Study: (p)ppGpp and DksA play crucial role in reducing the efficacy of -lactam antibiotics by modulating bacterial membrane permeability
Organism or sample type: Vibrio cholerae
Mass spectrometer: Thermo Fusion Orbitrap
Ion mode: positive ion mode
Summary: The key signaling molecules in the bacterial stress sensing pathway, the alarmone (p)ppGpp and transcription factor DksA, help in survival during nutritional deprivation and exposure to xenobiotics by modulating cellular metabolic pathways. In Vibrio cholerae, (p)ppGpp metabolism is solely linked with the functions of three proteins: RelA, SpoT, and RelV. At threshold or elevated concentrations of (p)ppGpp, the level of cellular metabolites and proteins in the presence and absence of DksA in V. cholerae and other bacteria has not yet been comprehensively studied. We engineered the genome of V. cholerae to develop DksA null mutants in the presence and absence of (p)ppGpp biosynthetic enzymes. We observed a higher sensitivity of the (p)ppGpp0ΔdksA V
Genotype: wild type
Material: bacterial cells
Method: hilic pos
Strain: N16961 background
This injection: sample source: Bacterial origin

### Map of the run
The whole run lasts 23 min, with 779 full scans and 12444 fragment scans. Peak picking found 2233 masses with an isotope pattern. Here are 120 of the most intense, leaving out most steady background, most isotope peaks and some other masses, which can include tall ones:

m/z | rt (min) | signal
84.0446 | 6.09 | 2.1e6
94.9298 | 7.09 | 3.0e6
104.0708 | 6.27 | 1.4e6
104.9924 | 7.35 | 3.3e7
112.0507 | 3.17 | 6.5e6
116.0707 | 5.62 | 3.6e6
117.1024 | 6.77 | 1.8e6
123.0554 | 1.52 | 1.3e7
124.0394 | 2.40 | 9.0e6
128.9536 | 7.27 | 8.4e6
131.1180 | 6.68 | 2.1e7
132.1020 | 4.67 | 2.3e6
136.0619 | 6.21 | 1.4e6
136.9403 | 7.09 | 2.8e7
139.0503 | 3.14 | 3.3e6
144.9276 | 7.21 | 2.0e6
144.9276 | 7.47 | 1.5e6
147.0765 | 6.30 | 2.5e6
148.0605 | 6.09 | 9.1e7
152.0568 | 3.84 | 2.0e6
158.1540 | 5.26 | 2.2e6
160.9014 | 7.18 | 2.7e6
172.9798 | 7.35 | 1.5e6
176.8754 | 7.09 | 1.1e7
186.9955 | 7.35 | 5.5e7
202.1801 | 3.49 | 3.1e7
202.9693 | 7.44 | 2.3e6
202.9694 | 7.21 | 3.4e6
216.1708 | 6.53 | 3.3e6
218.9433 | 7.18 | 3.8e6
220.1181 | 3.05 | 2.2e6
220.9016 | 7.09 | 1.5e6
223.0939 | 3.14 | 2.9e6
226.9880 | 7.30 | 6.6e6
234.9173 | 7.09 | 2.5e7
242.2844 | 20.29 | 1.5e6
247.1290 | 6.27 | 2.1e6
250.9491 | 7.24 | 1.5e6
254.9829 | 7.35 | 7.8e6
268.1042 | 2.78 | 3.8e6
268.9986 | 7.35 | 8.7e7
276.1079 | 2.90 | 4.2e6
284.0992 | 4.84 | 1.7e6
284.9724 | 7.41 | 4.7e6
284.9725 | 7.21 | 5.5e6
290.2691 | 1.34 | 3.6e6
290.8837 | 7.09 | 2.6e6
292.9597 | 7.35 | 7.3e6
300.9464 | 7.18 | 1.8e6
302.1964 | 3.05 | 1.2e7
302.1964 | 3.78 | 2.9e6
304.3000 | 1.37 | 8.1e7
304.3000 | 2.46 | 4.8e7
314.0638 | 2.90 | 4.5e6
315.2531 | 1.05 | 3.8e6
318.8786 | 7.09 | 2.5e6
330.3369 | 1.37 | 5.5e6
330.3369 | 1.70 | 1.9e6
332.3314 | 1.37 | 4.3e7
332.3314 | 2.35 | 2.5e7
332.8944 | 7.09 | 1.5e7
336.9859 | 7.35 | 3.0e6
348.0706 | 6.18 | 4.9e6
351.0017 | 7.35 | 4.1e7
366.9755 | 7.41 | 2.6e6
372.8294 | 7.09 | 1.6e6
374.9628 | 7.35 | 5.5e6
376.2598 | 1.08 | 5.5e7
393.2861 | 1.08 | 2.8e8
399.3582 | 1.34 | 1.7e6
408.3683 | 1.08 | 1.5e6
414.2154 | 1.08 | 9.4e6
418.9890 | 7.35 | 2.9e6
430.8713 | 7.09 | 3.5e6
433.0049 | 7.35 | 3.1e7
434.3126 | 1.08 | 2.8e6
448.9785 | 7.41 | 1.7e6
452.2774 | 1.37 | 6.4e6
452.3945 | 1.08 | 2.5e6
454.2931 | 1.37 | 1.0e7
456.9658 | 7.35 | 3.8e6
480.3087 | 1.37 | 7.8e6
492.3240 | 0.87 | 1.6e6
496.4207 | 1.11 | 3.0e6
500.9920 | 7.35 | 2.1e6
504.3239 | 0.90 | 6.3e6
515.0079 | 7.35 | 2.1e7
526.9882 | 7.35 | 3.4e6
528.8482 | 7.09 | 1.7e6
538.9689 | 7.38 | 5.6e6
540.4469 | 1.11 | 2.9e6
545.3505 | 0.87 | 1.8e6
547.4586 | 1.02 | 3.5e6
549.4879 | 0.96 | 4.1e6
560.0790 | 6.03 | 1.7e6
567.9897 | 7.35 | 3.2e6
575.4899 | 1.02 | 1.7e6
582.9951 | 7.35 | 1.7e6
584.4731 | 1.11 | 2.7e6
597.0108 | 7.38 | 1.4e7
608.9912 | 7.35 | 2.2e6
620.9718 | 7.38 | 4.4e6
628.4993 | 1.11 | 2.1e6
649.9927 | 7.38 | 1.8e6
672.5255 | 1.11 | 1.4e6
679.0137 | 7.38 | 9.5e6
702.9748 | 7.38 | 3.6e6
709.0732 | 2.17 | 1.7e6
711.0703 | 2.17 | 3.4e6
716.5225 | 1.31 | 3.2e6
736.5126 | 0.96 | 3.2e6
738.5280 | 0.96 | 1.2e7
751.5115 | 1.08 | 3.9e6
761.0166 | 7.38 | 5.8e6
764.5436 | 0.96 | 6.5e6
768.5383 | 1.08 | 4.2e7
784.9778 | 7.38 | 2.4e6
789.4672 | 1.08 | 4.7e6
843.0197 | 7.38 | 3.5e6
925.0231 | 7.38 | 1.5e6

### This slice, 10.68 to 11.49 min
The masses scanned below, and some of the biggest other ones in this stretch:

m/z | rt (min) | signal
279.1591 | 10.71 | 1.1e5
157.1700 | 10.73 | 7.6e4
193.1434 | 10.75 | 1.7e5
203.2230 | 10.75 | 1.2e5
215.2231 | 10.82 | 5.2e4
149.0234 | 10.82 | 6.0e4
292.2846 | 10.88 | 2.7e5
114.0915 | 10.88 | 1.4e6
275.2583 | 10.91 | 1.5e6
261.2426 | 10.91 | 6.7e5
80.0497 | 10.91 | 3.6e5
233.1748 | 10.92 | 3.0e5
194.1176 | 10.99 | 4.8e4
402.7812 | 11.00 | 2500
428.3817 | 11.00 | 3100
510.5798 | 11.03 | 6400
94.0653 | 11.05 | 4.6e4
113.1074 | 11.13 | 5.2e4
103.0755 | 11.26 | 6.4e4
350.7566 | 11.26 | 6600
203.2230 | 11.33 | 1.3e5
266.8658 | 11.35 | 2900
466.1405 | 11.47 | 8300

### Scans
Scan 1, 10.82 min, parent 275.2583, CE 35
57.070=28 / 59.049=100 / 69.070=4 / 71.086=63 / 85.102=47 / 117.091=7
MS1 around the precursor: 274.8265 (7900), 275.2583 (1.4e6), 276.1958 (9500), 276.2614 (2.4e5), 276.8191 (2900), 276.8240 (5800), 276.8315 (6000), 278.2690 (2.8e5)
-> Ion C16H35O3+, likely [M+H]+ of C16H34O3; structure open.
Possible structures for C16H34O3 [M+H]+ (probability):
- 1-(1-decoxypropan-2-yloxy)propan-2-ol, CCCCCCCCCCOCC(C)OCC(C)O (11%)
- CC(C)CCCC(C)CCOCC(C)OCC(C)O (in silico) (8%)
- something else (81%)
Fragment ions:
- 57.070 C4H9+
- 59.049 C3H7O+
- 69.070 C5H9+
- 71.086 C5H11+
- 85.102 C6H13+
- 117.091 C6H13O2+

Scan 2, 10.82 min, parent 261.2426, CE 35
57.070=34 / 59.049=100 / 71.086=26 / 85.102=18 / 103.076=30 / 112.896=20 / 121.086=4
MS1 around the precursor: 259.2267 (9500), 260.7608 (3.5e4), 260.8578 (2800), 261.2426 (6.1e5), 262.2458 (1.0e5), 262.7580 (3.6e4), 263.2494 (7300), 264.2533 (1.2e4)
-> Ion C15H33O3+, likely [M+H]+ of C15H32O3; structure open. Likely class: Organooxygen compounds.
Possible structures for C15H32O3 [M+H]+ (probability):
- 1-[2-(2-methoxyethoxy)ethoxy]decane, CCCCCCCCCCOCCOCCOC (45%)
- something else (55%)
Fragment ions:
- 57.070 C4H9+
- 59.049 C3H7O+
- 71.086 C5H11+
- 85.102 C6H13+
- 103.076 C5H11O2+

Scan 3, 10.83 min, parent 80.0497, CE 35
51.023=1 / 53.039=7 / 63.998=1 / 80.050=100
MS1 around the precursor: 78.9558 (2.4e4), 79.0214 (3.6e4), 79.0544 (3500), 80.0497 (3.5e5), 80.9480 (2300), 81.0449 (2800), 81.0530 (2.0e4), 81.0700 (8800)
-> The ion is C5H6N+. Possibly formed in the source.
Fragment ions:
- 51.023 C4H3+ (CH3N lost)
- 53.039 C4H5+ (HCN lost)
- 80.050 C5H6N+ (precursor)

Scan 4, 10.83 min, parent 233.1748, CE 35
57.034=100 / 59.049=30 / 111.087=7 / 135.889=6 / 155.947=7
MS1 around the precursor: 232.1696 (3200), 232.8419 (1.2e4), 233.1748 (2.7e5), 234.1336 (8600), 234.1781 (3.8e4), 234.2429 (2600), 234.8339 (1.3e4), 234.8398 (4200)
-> The ion is C12H25O4+.
Possible structures (probability):
- CC=COC(C)COCC(C)OCC(C)O as [M+H]+ (in silico) (7%)
- Tetrapropylene glycol, CC(O)COC(C)COC(C)COC(C)CO as [M+H-H2O]+ (5%)
- 3-[3-(3-prop-2-enoxypropoxy)propoxy]propan-1-ol, C=CCOCCCOCCCOCCCO as [M+H]+ (4%)
- something else (84%)
Fragment ions:
- 57.034 C3H5O+
- 59.049 C3H7O+

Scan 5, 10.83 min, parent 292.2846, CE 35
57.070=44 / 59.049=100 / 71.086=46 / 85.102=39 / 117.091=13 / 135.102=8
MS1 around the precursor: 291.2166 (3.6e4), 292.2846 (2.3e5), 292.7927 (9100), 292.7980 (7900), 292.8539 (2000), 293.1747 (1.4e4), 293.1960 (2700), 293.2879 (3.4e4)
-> Ion C16H38NO3+, likely [M+NH4]+ of C16H34O3; structure open.
Fragment ions:
- 57.070 C4H9+
- 59.049 C3H7O+
- 71.086 C5H11+
- 85.102 C6H13+
- 117.091 C6H13O2+
- 135.102 C6H15O3+

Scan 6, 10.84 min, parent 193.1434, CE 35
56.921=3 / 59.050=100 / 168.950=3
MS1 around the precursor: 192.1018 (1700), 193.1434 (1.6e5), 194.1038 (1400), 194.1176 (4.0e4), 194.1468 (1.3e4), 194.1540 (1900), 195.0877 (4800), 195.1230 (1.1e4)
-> The ion is C9H21O4+.
Fragment ions:
- 59.050 C3H7O+

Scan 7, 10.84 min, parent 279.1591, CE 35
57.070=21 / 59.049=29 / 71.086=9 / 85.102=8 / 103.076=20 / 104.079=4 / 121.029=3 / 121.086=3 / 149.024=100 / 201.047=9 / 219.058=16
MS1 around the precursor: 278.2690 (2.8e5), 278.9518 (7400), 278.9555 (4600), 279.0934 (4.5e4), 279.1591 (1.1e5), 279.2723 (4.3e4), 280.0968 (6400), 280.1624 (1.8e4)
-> The ion is C16H23O4+.
Possible structures for C16H22O4 [M+H]+ (probability):
- Dibutyl phthalate, CCCCOC(=O)c1ccccc1C(=O)OCCCC (34%)
- Diisobutyl phthalate, CC(C)COC(=O)c1ccccc1C(=O)OCC(C)C (6%)
- Octyl hydrogen phthalate, CCCCCCCCOC(=O)c1ccccc1C(=O)O (6%)
- something else (54%)
Fragment ions:
- 57.070 C4H9+
- 59.049 C3H7O+
- 71.086 C5H11+
- 85.102 C6H13+
- 103.076 C5H11O2+
- 149.024 C8H5O3+

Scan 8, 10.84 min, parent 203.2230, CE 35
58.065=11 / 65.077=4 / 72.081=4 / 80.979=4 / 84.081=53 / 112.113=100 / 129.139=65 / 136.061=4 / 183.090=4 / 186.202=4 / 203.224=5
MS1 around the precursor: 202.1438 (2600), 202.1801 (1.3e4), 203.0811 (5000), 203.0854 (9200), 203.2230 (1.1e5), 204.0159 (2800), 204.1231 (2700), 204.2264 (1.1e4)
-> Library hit: Spermine; C10H26N4; [M+H]+; NCCCNCCCCNCCCN. Class: Organonitrogen compounds.
Fragment ions:
- 58.065 C3H8N+
- 72.081 C4H10N+
- 84.081 C5H10N+
- 129.139 C7H17N2+ (*CCCCNCCCN)
- 203.224 C10H27N4+ (precursor)

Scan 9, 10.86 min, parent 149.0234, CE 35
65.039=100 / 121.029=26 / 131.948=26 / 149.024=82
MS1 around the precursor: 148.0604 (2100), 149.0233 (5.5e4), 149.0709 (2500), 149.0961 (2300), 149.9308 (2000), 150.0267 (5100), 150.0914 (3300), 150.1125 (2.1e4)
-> The ion is C8H5O3+.
Fragment ions:
- 65.039 C5H5+ (C3O3 lost)
- 121.029 C7H5O2+ (CO lost)
- 149.024 C8H5O3+ (precursor)

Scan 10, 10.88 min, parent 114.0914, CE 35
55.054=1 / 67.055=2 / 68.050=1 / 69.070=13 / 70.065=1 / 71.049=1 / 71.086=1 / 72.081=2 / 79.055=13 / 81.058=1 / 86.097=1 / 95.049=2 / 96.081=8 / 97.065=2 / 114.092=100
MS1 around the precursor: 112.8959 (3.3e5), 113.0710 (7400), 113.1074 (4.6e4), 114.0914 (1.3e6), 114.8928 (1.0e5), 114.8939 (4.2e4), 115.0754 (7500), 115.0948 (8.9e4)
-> The ion is C6H12NO+.
Fragment ions:
- 55.054 C4H7+ (C2H5NO lost)
- 67.055 C5H7+ (CH5NO lost)
- 68.050 C4H6N+ (C2H6O lost)
- 69.070 C5H9+ (CH3NO lost)
- 70.065 C4H8N+ (C2H4O lost)
- 71.049 C4H7O+ (C2H5N lost)
- 71.086 C5H11+ (HNCO lost)
- 72.081 C4H10N+ (C2H2O lost)
- 79.055 C6H7+ (H2O + NH3 lost)
- 86.097 C5H12N+ (CO lost)
- 96.081 C6H10N+ (H2O lost)
- 97.065 C6H9O+ (NH3 lost)
- 114.092 C6H12NO+ (precursor)

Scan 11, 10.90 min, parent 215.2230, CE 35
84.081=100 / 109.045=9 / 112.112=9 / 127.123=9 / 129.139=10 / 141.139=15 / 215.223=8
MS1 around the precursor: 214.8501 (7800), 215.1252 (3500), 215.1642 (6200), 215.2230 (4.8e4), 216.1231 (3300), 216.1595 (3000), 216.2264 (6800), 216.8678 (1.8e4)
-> Ion C11H27N4+, likely [M+H]+ of C11H26N4; structure open.
Possible structures for C11H26N4 [M+H]+ (probability):
- C=NCCCNCCCCNCCCN (23%)
- 1,4,8,12-tetrazacyclopentadecane, C1CNCCCNCCNCCCNC1 (6%)
- 1,4,7,11-tetrazacyclopentadecane, C1CCNCCNCCNCCCNC1 (4%)
- something else (67%)
Fragment ions:
- 84.081 C5H10N+
- 112.112 C7H14N+
- 127.123 C7H15N2+ (C4H12N2 lost)
- 129.139 C7H17N2+ (C4H10N2 lost)
- 141.139 C8H17N2+ (C3H10N2 lost)
- 215.223 C11H27N4+ (precursor)

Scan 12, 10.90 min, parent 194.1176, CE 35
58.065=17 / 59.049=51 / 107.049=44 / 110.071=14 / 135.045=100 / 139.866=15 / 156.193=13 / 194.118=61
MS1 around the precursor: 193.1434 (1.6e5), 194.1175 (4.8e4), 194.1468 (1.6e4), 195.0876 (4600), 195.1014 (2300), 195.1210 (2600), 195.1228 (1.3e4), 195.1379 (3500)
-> The ion is C11H16NO2+.
Possible structures for C11H16NO2 [M]+ (probability):
- (4-carboxyphenyl)methyl-trimethylazanium, C[N+](C)(C)Cc1ccc(C(=O)O)cc1 (33%)
- something else (67%)
Fragment ions:
- 58.065 C3H8N+
- 59.049 C3H7O+
- 107.049 C7H7O+ (C4H9NO lost)
- 135.045 C8H7O2+ (C3H9N lost)
- 194.118 C11H16NO2+ (precursor)

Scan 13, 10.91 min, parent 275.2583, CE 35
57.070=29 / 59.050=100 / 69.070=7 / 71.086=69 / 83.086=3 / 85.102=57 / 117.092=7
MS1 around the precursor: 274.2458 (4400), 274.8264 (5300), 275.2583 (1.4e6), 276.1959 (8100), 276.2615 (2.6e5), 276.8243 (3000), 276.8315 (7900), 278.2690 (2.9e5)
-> Ion C16H35O3+, likely [M+H]+ of C16H34O3; structure open.
Possible structures for C16H34O3 [M+H]+ (probability):
- 1-(1-decoxypropan-2-yloxy)propan-2-ol, CCCCCCCCCCOCC(C)OCC(C)O (11%)
- CC(C)CCCC(C)CCOCC(C)OCC(C)O (in silico) (8%)
- something else (81%)
Fragment ions:
- 57.070 C4H9+
- 59.050 C3H7O+
- 69.070 C5H9+
- 71.086 C5H11+
- 85.102 C6H13+
- 117.092 C6H13O2+

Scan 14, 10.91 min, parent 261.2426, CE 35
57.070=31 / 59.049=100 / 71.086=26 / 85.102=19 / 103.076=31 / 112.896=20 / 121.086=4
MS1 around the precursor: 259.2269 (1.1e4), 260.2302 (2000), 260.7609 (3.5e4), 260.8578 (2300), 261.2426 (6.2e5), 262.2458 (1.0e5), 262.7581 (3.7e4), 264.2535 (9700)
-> Ion C15H33O3+, likely [M+H]+ of C15H32O3; structure open.
Possible structures for C15H32O3 [M+H]+ (probability):
- 1-[2-(2-methoxyethoxy)ethoxy]decane, CCCCCCCCCCOCCOCCOC (45%)
- something else (55%)
Fragment ions:
- 57.070 C4H9+
- 59.049 C3H7O+
- 71.086 C5H11+
- 85.102 C6H13+
- 103.076 C5H11O2+
- 121.086 C5H13O3+

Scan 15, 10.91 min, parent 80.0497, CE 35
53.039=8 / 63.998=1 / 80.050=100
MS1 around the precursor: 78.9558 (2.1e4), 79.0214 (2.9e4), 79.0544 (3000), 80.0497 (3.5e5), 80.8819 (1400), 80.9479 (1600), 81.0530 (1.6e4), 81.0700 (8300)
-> The ion is C5H6N+. Possibly formed in the source.
Fragment ions:
- 53.039 C4H5+ (HCN lost)
- 80.050 C5H6N+ (precursor)

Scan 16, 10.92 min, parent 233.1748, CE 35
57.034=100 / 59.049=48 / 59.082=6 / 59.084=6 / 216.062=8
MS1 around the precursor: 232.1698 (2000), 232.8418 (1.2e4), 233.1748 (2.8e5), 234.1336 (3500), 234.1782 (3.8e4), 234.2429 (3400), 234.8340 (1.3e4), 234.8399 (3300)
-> The ion is C12H25O4+.
Possible structures (probability):
- Tetrapropylene glycol, CC(O)COC(C)COC(C)COC(C)CO as [M+H-H2O]+ (10%)
- 3-[3-(3-prop-2-enoxypropoxy)propoxy]propan-1-ol, C=CCOCCCOCCCOCCCO as [M+H]+ (6%)
- something else (84%)
Fragment ions:
- 57.034 C3H5O+
- 59.049 C3H7O+

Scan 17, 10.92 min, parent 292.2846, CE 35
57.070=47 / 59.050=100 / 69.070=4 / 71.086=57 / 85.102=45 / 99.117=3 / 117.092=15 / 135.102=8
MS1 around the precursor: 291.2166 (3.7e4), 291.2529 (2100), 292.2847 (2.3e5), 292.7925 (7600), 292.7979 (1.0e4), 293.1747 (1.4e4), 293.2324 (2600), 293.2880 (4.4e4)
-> Ion C16H38NO3+, likely [M+NH4]+ of C16H34O3; structure open.
Fragment ions:
- 57.070 C4H9+
- 59.050 C3H7O+
- 71.086 C5H11+
- 85.102 C6H13+
- 117.092 C6H13O2+
- 135.102 C6H15O3+

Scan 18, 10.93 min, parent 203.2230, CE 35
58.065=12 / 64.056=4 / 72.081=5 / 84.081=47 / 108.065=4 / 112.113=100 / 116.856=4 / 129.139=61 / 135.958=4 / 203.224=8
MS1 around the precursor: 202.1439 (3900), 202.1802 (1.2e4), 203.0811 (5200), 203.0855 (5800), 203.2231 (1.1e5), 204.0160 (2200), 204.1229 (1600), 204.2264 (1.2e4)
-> [M+H]+, C10H26N4, NCCCNCCCCNCCCN, Spermine [level 2].
Fragment ions:
- 58.065 C3H8N+
- 72.081 C4H10N+
- 84.081 C5H10N+
- 129.139 C7H17N2+ (*CCCCNCCCN)
- 203.224 C10H27N4+ (precursor)

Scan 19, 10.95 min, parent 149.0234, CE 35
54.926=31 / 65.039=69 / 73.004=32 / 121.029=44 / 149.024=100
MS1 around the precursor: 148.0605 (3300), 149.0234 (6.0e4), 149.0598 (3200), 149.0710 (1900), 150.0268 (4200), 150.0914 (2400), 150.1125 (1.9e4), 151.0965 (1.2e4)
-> The ion is C8H5O3+.
Fragment ions:
- 65.039 C5H5+ (C3O3 lost)
- 121.029 C7H5O2+ (CO lost)
- 149.024 C8H5O3+ (precursor)

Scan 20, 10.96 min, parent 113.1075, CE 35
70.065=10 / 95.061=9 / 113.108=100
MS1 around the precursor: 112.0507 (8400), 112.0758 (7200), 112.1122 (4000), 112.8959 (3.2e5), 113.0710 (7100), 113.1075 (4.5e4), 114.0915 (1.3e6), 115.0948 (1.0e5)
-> The ion is C6H13N2+.
Fragment ions:
- 70.065 C4H8N+ (C2H5N lost)
- 113.108 C6H13N2+ (precursor)

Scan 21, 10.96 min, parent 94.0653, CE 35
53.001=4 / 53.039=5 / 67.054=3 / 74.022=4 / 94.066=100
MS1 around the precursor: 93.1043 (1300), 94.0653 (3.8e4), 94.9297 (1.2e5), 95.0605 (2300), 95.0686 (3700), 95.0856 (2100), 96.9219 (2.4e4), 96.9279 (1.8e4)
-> The ion is C6H8N+.
Fragment ions:
- 53.039 C4H5+ (C2H3N lost)
- 67.054 C5H7+ (HCN lost)
- 94.066 C6H8N+ (precursor)

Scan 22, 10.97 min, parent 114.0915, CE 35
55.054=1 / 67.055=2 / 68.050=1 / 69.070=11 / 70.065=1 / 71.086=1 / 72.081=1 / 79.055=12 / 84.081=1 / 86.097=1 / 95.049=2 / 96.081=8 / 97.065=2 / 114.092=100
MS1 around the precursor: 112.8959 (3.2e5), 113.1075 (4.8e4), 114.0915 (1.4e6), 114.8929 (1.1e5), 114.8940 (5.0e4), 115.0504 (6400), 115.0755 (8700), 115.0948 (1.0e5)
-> The ion is C6H12NO+.
Fragment ions:
- 55.054 C4H7+ (C2H5NO lost)
- 67.055 C5H7+ (CH5NO lost)
- 68.050 C4H6N+ (C2H6O lost)
- 69.070 C5H9+ (CH3NO lost)
- 70.065 C4H8N+ (C2H4O lost)
- 71.086 C5H11+ (HNCO lost)
- 72.081 C4H10N+ (C2H2O lost)
- 79.055 C6H7+ (H2O + NH3 lost)
- 84.081 C5H10N+ (CH2O lost)
- 86.097 C5H12N+ (CO lost)
- 96.081 C6H10N+ (H2O lost)
- 97.065 C6H9O+ (NH3 lost)
- 114.092 C6H12NO+ (precursor)

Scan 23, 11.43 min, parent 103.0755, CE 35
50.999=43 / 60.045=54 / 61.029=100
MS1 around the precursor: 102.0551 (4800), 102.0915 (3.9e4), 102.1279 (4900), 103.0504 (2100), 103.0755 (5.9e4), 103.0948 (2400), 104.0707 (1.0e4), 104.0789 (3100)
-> The ion is C5H11O2+. Possibly formed in the source.
Fragment ions:
- 61.029 C2H5O2+ (C3H6 lost)

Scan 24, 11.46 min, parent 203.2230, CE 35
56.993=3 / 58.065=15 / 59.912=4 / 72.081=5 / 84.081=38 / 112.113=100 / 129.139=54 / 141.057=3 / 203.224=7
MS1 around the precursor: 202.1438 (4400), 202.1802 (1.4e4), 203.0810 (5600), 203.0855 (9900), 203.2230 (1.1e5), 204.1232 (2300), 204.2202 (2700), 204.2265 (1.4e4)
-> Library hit: Spermine; C10H26N4; [M+H]+; NCCCNCCCCNCCCN. (Organonitrogen compounds).
Fragment ions:
- 58.065 C3H8N+
- 72.081 C4H10N+
- 84.081 C5H10N+
- 129.139 C7H17N2+ (*CCCCNCCCN)
- 203.224 C10H27N4+ (precursor)

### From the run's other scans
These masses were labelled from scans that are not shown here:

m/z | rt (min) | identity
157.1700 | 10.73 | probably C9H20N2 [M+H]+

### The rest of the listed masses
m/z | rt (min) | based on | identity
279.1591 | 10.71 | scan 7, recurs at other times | C16H23O4+ (perhaps background, or a peak's tail)
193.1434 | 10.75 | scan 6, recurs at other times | C9H21O4+ (perhaps background, or a peak's tail)
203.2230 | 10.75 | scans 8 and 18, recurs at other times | putatively Spermine, C10H26N4 [M+H]+ (perhaps background, or a peak's tail)
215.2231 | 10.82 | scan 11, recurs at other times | probably C11H26N4 [M+H]+ (perhaps background, or a peak's tail)
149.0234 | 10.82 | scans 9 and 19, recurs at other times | C8H5O3+ (perhaps background, or a peak's tail)
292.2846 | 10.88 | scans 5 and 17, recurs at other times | probably C16H34O3 [M+NH4]+ (perhaps background, or a peak's tail)
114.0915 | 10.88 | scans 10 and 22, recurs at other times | C6H12NO+ (perhaps background, or a peak's tail)
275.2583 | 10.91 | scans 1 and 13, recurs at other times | probably C16H34O3 [M+H]+ (perhaps background, or a peak's tail)
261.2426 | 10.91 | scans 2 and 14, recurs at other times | probably C15H32O3 [M+H]+ (perhaps background, or a peak's tail)
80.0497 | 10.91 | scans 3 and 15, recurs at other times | C5H6N+ (perhaps background, or a peak's tail)
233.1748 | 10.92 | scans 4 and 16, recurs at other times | C12H25O4+ (perhaps background, or a peak's tail)
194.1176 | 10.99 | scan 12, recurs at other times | C11H16NO2+ (perhaps background, or a peak's tail)
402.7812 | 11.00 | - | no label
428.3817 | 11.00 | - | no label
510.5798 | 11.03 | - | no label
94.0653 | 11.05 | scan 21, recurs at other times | C6H8N+ (perhaps background, or a peak's tail)
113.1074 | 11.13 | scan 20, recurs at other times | C6H13N2+ (perhaps background, or a peak's tail)
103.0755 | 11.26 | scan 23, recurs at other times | C5H11O2+ (perhaps background, or a peak's tail)
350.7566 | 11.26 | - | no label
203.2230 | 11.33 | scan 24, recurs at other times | putatively Spermine, C10H26N4 [M+H]+ (perhaps background, or a peak's tail)
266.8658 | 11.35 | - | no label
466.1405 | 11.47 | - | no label